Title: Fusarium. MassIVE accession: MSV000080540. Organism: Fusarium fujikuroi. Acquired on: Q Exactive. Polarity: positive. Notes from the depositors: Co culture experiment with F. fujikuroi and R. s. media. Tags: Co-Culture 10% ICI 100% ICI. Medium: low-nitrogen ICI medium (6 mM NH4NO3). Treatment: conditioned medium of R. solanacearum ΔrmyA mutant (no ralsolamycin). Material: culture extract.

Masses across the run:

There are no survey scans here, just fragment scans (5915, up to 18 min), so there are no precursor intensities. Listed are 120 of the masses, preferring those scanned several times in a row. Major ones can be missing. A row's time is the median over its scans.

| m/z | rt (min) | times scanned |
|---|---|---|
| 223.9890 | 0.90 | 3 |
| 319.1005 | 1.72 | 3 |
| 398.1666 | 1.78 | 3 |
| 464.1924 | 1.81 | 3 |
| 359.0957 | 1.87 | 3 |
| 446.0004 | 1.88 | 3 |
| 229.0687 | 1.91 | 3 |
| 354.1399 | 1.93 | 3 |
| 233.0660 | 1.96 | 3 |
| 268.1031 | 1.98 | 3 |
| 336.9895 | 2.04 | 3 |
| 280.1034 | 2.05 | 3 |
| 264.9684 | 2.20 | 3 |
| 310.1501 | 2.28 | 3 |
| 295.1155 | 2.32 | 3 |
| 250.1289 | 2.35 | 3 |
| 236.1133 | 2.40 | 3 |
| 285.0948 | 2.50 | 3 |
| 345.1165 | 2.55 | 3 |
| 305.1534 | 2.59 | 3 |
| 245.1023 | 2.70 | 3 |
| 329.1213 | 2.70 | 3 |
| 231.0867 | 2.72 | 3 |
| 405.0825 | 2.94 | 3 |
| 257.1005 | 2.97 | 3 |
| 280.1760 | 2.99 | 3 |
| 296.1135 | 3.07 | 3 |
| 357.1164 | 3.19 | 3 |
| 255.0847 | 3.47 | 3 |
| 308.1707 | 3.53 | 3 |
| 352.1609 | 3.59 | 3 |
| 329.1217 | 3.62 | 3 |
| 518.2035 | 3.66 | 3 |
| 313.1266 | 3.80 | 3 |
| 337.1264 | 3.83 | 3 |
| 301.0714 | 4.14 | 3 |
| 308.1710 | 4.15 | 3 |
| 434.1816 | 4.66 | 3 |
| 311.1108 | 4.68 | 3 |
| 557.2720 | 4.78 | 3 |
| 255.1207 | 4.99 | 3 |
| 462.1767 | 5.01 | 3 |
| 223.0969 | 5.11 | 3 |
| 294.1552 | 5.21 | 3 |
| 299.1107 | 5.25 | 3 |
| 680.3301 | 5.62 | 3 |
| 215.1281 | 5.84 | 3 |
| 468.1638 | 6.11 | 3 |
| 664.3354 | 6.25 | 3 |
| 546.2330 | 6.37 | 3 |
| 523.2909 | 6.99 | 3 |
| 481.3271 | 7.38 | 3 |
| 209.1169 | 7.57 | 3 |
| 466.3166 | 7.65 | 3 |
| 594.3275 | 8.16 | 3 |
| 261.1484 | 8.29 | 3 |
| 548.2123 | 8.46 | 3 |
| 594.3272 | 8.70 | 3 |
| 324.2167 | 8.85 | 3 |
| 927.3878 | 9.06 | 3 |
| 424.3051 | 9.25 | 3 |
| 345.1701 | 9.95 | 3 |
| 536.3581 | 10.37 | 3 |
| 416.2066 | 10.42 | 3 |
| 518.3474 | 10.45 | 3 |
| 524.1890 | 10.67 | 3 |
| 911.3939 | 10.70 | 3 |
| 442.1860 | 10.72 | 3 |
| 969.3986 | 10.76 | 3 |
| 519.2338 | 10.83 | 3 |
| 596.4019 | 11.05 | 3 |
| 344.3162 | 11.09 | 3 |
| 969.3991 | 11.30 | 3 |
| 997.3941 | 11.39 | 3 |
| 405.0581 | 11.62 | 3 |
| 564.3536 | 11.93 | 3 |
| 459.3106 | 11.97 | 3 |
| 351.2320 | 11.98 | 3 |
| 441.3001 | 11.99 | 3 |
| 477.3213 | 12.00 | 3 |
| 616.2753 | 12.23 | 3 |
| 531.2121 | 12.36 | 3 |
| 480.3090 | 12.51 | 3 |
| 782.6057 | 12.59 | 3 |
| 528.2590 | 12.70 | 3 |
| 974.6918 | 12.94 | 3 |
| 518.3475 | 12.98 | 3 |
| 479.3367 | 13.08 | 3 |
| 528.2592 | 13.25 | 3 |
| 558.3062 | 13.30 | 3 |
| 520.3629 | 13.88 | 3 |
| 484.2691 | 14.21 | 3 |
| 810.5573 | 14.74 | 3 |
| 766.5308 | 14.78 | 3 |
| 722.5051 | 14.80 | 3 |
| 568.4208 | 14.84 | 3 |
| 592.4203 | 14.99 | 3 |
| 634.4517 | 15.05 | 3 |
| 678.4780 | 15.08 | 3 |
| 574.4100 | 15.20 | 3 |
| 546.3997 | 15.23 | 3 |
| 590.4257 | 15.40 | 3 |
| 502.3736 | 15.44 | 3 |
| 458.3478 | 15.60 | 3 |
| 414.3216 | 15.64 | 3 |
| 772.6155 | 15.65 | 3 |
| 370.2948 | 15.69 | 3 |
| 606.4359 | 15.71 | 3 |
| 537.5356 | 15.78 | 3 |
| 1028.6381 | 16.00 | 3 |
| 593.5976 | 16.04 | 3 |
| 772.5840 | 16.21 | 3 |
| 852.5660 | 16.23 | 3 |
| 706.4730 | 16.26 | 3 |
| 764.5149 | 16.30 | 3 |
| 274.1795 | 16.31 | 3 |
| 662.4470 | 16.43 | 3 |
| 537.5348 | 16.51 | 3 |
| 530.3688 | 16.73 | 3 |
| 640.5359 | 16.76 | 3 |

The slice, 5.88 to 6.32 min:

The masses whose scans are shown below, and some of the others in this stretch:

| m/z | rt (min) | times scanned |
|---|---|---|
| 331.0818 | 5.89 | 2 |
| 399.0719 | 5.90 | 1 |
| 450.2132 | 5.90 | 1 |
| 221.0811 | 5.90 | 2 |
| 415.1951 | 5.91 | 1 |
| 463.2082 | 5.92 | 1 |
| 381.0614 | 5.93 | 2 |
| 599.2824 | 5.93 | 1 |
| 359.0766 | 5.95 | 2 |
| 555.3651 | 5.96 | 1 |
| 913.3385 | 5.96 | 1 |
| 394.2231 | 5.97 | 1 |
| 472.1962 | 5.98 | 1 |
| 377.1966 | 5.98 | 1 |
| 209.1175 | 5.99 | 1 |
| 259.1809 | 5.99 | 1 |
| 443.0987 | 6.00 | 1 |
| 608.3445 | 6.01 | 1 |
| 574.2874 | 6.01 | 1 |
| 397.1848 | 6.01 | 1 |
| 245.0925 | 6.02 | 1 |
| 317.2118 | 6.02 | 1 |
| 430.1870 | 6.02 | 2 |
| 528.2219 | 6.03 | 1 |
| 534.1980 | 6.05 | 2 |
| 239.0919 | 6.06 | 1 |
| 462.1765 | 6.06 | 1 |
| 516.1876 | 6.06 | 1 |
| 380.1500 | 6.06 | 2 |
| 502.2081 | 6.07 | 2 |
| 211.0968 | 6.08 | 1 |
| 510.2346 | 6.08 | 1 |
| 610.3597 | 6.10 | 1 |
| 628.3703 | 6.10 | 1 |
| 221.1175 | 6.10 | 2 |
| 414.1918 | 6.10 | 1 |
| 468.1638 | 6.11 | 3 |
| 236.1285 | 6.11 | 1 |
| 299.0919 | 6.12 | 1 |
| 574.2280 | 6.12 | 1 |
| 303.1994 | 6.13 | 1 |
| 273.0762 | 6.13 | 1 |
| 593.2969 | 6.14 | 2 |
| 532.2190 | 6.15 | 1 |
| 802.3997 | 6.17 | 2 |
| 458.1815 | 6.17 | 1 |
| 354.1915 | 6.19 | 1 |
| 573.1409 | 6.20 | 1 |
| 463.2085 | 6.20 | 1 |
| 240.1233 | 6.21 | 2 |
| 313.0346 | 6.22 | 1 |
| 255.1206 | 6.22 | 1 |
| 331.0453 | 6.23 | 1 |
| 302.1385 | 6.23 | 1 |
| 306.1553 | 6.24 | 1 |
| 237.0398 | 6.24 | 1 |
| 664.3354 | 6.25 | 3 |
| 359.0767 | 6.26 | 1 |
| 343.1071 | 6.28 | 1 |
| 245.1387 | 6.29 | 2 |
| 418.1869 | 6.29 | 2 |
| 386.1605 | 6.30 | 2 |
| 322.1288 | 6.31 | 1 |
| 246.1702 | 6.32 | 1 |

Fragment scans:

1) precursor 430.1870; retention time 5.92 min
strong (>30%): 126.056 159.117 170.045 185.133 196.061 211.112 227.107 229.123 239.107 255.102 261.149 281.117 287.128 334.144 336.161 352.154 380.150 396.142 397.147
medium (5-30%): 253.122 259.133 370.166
Reads as calcium adduct ion (CaC16H37NO7Cl+).

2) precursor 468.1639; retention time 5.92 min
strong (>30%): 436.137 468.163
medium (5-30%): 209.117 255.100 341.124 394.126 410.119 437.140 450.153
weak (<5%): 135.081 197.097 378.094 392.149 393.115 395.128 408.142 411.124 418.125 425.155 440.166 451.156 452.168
Tentative composition C23H27NNaO8+. This ion alone may not settle the call.
Peak formulas, by exact mass:
135.081 = C9H11O+
197.097 = C14H13O+
209.117 = C12H17O3+
255.100 = C14H16NaO3+
341.124 = C16H21O8+
392.149 = C21H23NNaO5+ loss of C2H4O3
394.126 = C20H21NNaO6+ loss of C3H6O2
408.142 = C21H23NNaO6+ loss of C2H4O2
436.137 = C22H23NNaO7+ loss of CH4O
450.153 = C23H25NNaO7+ loss of H2O
468.163 = precursor

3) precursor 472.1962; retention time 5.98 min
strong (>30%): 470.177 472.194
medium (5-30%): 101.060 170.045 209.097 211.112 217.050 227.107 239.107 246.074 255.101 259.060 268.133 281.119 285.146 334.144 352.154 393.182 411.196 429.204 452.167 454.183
Low-mass fragments fit 101.060 C5H9O2+.

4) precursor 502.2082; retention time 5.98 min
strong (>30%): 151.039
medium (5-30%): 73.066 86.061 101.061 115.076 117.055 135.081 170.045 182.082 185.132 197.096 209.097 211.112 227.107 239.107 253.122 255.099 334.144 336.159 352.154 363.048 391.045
Low-mass fragments fit 135.081 C9H11O+, 117.055 C5H9O3+, 115.076 C6H11O2+, 101.061 C5H9O2+, 86.061 C4H8NO+, 73.066 C4H9O+.

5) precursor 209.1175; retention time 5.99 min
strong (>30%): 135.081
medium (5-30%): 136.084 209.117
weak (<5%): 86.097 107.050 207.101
The ion is C12H17O3+.
Peak formulas, by exact mass:
107.050 = C7H7O+
135.081 = C9H11O+ loss of C3H6O2
209.117 = precursor

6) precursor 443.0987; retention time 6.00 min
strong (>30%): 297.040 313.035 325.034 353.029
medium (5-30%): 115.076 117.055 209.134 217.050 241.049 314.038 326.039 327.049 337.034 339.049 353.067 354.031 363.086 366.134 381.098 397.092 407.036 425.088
Low-mass fragments fit 117.055 C5H9O3+, 115.076 C6H11O2+.

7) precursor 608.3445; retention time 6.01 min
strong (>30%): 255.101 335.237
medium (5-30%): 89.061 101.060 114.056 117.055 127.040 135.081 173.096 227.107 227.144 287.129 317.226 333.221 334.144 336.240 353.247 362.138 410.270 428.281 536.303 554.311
Mass differences fit C6H12O6 to 428.281. Low-mass fragments fit 127.040 C6H7O3+, 117.055 C5H9O3+, 114.056 C5H8NO2+, 101.060 C5H9O2+.

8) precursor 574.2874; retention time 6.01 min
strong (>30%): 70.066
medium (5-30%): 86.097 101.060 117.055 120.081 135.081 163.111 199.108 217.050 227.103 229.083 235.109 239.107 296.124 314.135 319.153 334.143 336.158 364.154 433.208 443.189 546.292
C28H40N5O8+; most likely C28H39N5O8 as [M+H]+. No structure assigned.
Peak formulas, by exact mass:
70.066 = C4H8N+
86.097 = C5H12N+
101.060 = C5H9O2+
117.055 = C5H9O3+
120.081 = C8H10N+
135.081 = C9H11O+
163.111 = C11H15O+
199.108 = C9H15N2O3+
217.050 = C12H9O4+
227.103 = C10H15N2O4+
229.083 = C9H13N2O5+
235.109 = C12H15N2O3+
239.107 = C16H15O2+
296.124 = C13H18N3O5+
314.135 = C13H20N3O6+
319.153 = C16H21N3O4+•
433.208 = C21H29N4O6+
Ranked candidates for C28H39N5O8 [M+H]+:
CCC(C)C1NC(=O)C(Cc2ccccc2)NC(=O)C(CO)NC(=O)C(CCC(=O)O)NC(=O)C2CCCN2C1=O (in silico) 14%
other 86%

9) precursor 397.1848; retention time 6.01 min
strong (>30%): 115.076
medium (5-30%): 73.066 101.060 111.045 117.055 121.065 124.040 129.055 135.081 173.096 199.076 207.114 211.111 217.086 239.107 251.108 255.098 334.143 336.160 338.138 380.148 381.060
Low-mass fragments fit 135.081 C9H11O+, 129.055 C6H9O3+, 124.040 C6H6NO2+, 121.065 C8H9O+, 117.055 C5H9O3+, 115.076 C6H11O2+, 111.045 C6H7O2+, 101.060 C5H9O2+.

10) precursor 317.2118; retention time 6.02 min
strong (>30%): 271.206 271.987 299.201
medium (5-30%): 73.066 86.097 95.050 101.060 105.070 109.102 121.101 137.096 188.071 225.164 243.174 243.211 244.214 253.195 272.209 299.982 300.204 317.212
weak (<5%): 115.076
The ion is C20H29O3+.
Peak formulas, by exact mass:
73.066 = C4H9O+
95.050 = C6H7O+
101.060 = C5H9O2+
105.070 = C8H9+
109.102 = C8H13+
115.076 = C6H11O2+
121.101 = C9H13+
137.096 = C9H13O+
225.164 = C17H21+ loss of C3H8O3
243.174 = C17H23O+ loss of C3H6O2
243.211 = C18H27+ loss of C2H2O3
253.195 = C19H25+ loss of CH2O2 + H2O
271.206 = C19H27O+ loss of CH2O2
299.201 = C20H27O2+ loss of H2O
317.212 = precursor

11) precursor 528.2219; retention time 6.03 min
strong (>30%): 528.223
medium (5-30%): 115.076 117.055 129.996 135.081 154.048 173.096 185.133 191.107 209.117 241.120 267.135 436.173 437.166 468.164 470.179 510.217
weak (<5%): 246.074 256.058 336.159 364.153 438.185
Low-mass fragments fit 135.081 C9H11O+, 117.055 C5H9O3+, 115.076 C6H11O2+.

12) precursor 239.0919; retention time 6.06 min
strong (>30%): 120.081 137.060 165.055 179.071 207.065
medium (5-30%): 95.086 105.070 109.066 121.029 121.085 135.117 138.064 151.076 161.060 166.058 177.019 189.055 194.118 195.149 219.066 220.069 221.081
Mass differences fit C2H4O2 to 179.071. Low-mass fragments fit 135.117 C10H15+, 120.081 C8H10N+, 109.066 C7H9O+, 105.070 C8H9+, 95.086 C7H11+.

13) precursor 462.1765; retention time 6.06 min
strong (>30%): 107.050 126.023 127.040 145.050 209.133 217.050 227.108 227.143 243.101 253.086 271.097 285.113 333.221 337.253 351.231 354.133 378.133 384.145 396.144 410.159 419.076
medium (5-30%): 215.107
Low-mass fragments fit 127.040 C6H7O3+, 107.050 C7H7O+. Tentative formulas, best first: C23H28NO9+, score 0.40.

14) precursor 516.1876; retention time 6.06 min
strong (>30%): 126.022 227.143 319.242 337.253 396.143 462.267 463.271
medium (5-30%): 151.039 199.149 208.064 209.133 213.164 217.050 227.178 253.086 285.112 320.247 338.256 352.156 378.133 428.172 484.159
No annotation.

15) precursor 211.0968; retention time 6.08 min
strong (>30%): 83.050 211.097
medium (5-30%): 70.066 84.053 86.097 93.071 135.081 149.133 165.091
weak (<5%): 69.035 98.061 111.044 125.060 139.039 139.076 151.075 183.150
Low-mass fragments fit 135.081 C9H11O+, 93.071 C7H9+, 83.050 C5H7O+.

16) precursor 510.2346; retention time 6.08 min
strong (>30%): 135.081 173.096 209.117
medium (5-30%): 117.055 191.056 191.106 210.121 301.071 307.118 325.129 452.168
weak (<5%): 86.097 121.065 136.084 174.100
C25H36NO10+; most likely C25H32O10 as [M+NH4]+. No structure assigned. Class: Benzene and substituted derivatives.
Peak formulas, by exact mass:
117.055 = C5H9O3+
135.081 = C9H11O+
173.096 = C12H13O+
191.056 = C7H11O6+
191.106 = C12H15O2+
209.117 = C12H17O3+
307.118 = C16H19O6+
325.129 = C16H21O7+
452.168 = C22H28O10+•

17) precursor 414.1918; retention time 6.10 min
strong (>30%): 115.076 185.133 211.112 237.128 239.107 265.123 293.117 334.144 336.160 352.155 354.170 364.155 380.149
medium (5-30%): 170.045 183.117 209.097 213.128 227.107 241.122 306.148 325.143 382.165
C23H28NO6+; most likely C23H27NO6 as [M+H]+. No structure assigned.
Peak formulas, by exact mass:
115.076 = C6H11O2+
170.045 = C7H8NO4+
183.117 = C14H15+
185.133 = C14H17+
209.097 = C15H13O+
211.112 = C15H15O+
213.128 = C15H17O+
227.107 = C15H15O2+
237.128 = C17H17O+
239.107 = C16H15O2+
265.123 = C18H17O2+
306.148 = C17H22O5+•
334.144 = C21H20NO3+
336.160 = C21H22NO3+ loss of C2H6O3
352.155 = C21H22NO4+ loss of C2H6O2
354.170 = C21H24NO4+ loss of C2H4O2
364.155 = C22H22NO4+
380.149 = C22H22NO5+
382.165 = C22H24NO5+ loss of CH4O

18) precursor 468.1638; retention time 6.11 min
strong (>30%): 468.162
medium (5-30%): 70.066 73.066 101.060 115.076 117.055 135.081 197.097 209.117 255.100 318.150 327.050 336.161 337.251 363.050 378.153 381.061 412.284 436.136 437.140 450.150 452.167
Tentative composition C23H27NNaO8+. This ion alone may not settle the call.
Peak formulas, by exact mass:
70.066 = C4H8N+
73.066 = C4H9O+
101.060 = C5H9O2+
115.076 = C6H11O2+
117.055 = C5H9O3+
135.081 = C9H11O+
197.097 = C14H13O+
209.117 = C12H17O3+
255.100 = C14H16NaO3+
318.150 = C21H20NO2+
336.161 = C21H22NO3+
436.136 = C22H23NNaO7+ loss of CH4O
468.162 = precursor

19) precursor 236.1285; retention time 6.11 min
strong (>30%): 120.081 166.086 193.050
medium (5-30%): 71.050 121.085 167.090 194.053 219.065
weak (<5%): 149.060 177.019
[M+H]+ of C13H17NO3; best candidate, uncertain: Phe-C4:0, CCCC(=O)NC(Cc1ccccc1)C(=O)O. Class: Carboxylic acids and derivatives.
Peak formulas, by exact mass:
71.050 = C4H7O+
120.081 = C8H10N+
166.086 = C9H12NO2+ loss of C4H6O
Ranked candidates for C13H17NO3 [M+H]+:
Phe-C4:0, CCCC(=O)NC(Cc1ccccc1)C(=O)O 50%
2-(2-methylpropanoylamino)-3-phenylpropanoic acid, CC(C)C(=O)NC(Cc1ccccc1)C(=O)O 18%
other 32%

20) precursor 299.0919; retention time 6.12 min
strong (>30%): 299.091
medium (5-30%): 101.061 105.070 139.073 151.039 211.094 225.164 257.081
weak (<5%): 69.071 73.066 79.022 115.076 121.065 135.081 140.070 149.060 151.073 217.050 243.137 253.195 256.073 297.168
Low-mass fragments fit 135.081 C9H11O+, 121.065 C8H9O+, 115.076 C6H11O2+, 105.070 C8H9+, 101.061 C5H9O2+, 73.066 C4H9O+.

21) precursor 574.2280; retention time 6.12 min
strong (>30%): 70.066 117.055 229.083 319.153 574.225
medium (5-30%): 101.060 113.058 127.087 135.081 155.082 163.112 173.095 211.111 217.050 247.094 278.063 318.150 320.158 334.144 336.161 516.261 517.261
Low-mass fragments fit 135.081 C9H11O+, 127.087 C6H11N2O+, 117.055 C5H9O3+, 101.060 C5H9O2+.

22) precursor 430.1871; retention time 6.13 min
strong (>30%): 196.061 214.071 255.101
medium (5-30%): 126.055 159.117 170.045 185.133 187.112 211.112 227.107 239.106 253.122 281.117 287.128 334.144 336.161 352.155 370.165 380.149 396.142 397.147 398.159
Reads as calcium adduct ion (CaC16H37NO7Cl+).

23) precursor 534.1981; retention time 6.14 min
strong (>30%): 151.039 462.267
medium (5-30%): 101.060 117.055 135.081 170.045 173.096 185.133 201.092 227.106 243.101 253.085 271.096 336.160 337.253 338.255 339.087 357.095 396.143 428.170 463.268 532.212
Low-mass fragments fit 117.055 C5H9O3+, 101.060 C5H9O2+.

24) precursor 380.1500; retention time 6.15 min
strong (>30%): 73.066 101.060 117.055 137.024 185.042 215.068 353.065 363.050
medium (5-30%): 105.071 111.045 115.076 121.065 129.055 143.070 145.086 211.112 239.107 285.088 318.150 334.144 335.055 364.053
Low-mass fragments fit 145.086 C7H13O3+, 129.055 C6H9O3+, 121.065 C8H9O+, 117.055 C5H9O3+, 115.076 C6H11O2+, 111.045 C6H7O2+, 105.071 C8H9+, 101.060 C5H9O2+.

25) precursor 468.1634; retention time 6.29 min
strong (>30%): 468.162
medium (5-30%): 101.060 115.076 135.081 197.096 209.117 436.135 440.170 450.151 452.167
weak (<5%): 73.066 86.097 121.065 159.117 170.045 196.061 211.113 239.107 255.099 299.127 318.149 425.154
Mass differences fit CO to 440.170. Low-mass fragments fit 159.117 C12H15+, 135.081 C9H11O+, 121.065 C8H9O+, 115.076 C6H11O2+, 101.060 C5H9O2+, 86.097 C5H12N+.

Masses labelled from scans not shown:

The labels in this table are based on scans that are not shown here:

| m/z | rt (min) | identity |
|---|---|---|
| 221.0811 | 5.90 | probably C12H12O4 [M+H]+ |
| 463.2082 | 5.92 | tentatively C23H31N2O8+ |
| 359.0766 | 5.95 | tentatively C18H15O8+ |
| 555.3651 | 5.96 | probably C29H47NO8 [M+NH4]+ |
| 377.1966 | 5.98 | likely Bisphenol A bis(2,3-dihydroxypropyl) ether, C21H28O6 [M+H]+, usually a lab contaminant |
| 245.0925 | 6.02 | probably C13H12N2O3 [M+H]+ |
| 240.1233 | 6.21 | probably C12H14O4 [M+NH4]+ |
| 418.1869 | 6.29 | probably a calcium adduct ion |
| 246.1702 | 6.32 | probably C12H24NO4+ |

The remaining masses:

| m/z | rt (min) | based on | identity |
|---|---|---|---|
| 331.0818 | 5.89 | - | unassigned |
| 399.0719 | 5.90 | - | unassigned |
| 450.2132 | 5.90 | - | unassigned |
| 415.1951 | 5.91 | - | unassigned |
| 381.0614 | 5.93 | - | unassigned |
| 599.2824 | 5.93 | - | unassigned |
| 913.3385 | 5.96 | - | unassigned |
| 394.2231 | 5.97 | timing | probably [M+NH4]+ of the molecule that gives 377.1966 (likely Bisphenol A bis(2,3-dihydroxypropyl) ether), usually a lab contaminant |
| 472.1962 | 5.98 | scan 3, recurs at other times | unassigned (perhaps background, or a peak's tail) |
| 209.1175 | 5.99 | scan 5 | C12H17O3+ |
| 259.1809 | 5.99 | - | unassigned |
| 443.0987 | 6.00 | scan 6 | unassigned |
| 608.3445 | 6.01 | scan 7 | unassigned |
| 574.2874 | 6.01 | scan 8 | probably C28H39N5O8 [M+H]+ |
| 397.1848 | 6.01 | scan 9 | unassigned |
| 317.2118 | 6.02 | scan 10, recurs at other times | C20H29O3+ (perhaps background, or a peak's tail) |
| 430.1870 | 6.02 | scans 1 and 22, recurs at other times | probably a calcium adduct ion (perhaps background, or a peak's tail) |
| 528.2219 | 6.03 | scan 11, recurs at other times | unassigned (perhaps background, or a peak's tail) |
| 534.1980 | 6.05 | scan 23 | unassigned |
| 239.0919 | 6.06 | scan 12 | unassigned |
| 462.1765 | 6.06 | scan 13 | unassigned |
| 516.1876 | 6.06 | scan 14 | unassigned |
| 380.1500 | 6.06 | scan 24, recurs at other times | unassigned (perhaps background, or a peak's tail) |
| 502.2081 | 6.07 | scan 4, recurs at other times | unassigned (perhaps background, or a peak's tail) |
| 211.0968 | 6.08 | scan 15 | unassigned |
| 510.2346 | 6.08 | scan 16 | probably C25H32O10 [M+NH4]+ |
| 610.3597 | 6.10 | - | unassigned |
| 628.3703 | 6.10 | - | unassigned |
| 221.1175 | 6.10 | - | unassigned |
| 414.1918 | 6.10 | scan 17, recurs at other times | probably C23H27NO6 [M+H]+ (perhaps background, or a peak's tail) |
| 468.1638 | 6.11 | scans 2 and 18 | tentatively C23H27NNaO8+ |
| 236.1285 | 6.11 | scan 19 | tentatively Phe-C4:0, C13H17NO3 [M+H]+ |
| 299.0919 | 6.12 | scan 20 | unassigned |
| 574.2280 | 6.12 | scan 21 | unassigned |
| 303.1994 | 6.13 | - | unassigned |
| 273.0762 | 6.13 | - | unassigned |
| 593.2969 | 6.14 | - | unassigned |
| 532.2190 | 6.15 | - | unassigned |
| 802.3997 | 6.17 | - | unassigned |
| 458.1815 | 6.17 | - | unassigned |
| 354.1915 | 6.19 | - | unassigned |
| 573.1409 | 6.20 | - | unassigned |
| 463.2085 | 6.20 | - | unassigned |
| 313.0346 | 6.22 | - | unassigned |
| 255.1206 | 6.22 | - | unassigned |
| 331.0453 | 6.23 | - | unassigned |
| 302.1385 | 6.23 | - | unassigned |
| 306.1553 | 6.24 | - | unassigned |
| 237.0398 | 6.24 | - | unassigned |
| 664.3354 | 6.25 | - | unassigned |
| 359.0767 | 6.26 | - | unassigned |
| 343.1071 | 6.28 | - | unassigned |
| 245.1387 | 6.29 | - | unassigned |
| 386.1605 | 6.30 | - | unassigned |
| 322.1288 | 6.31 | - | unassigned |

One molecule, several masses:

- At 5.98 min, 2 masses probably come from one molecule, likely Bisphenol A bis(2,3-dihydroxypropyl) ether (C21H28O6), usually a lab contaminant: 377.1966 [M+H]+ and 394.2231 [M+NH4]+.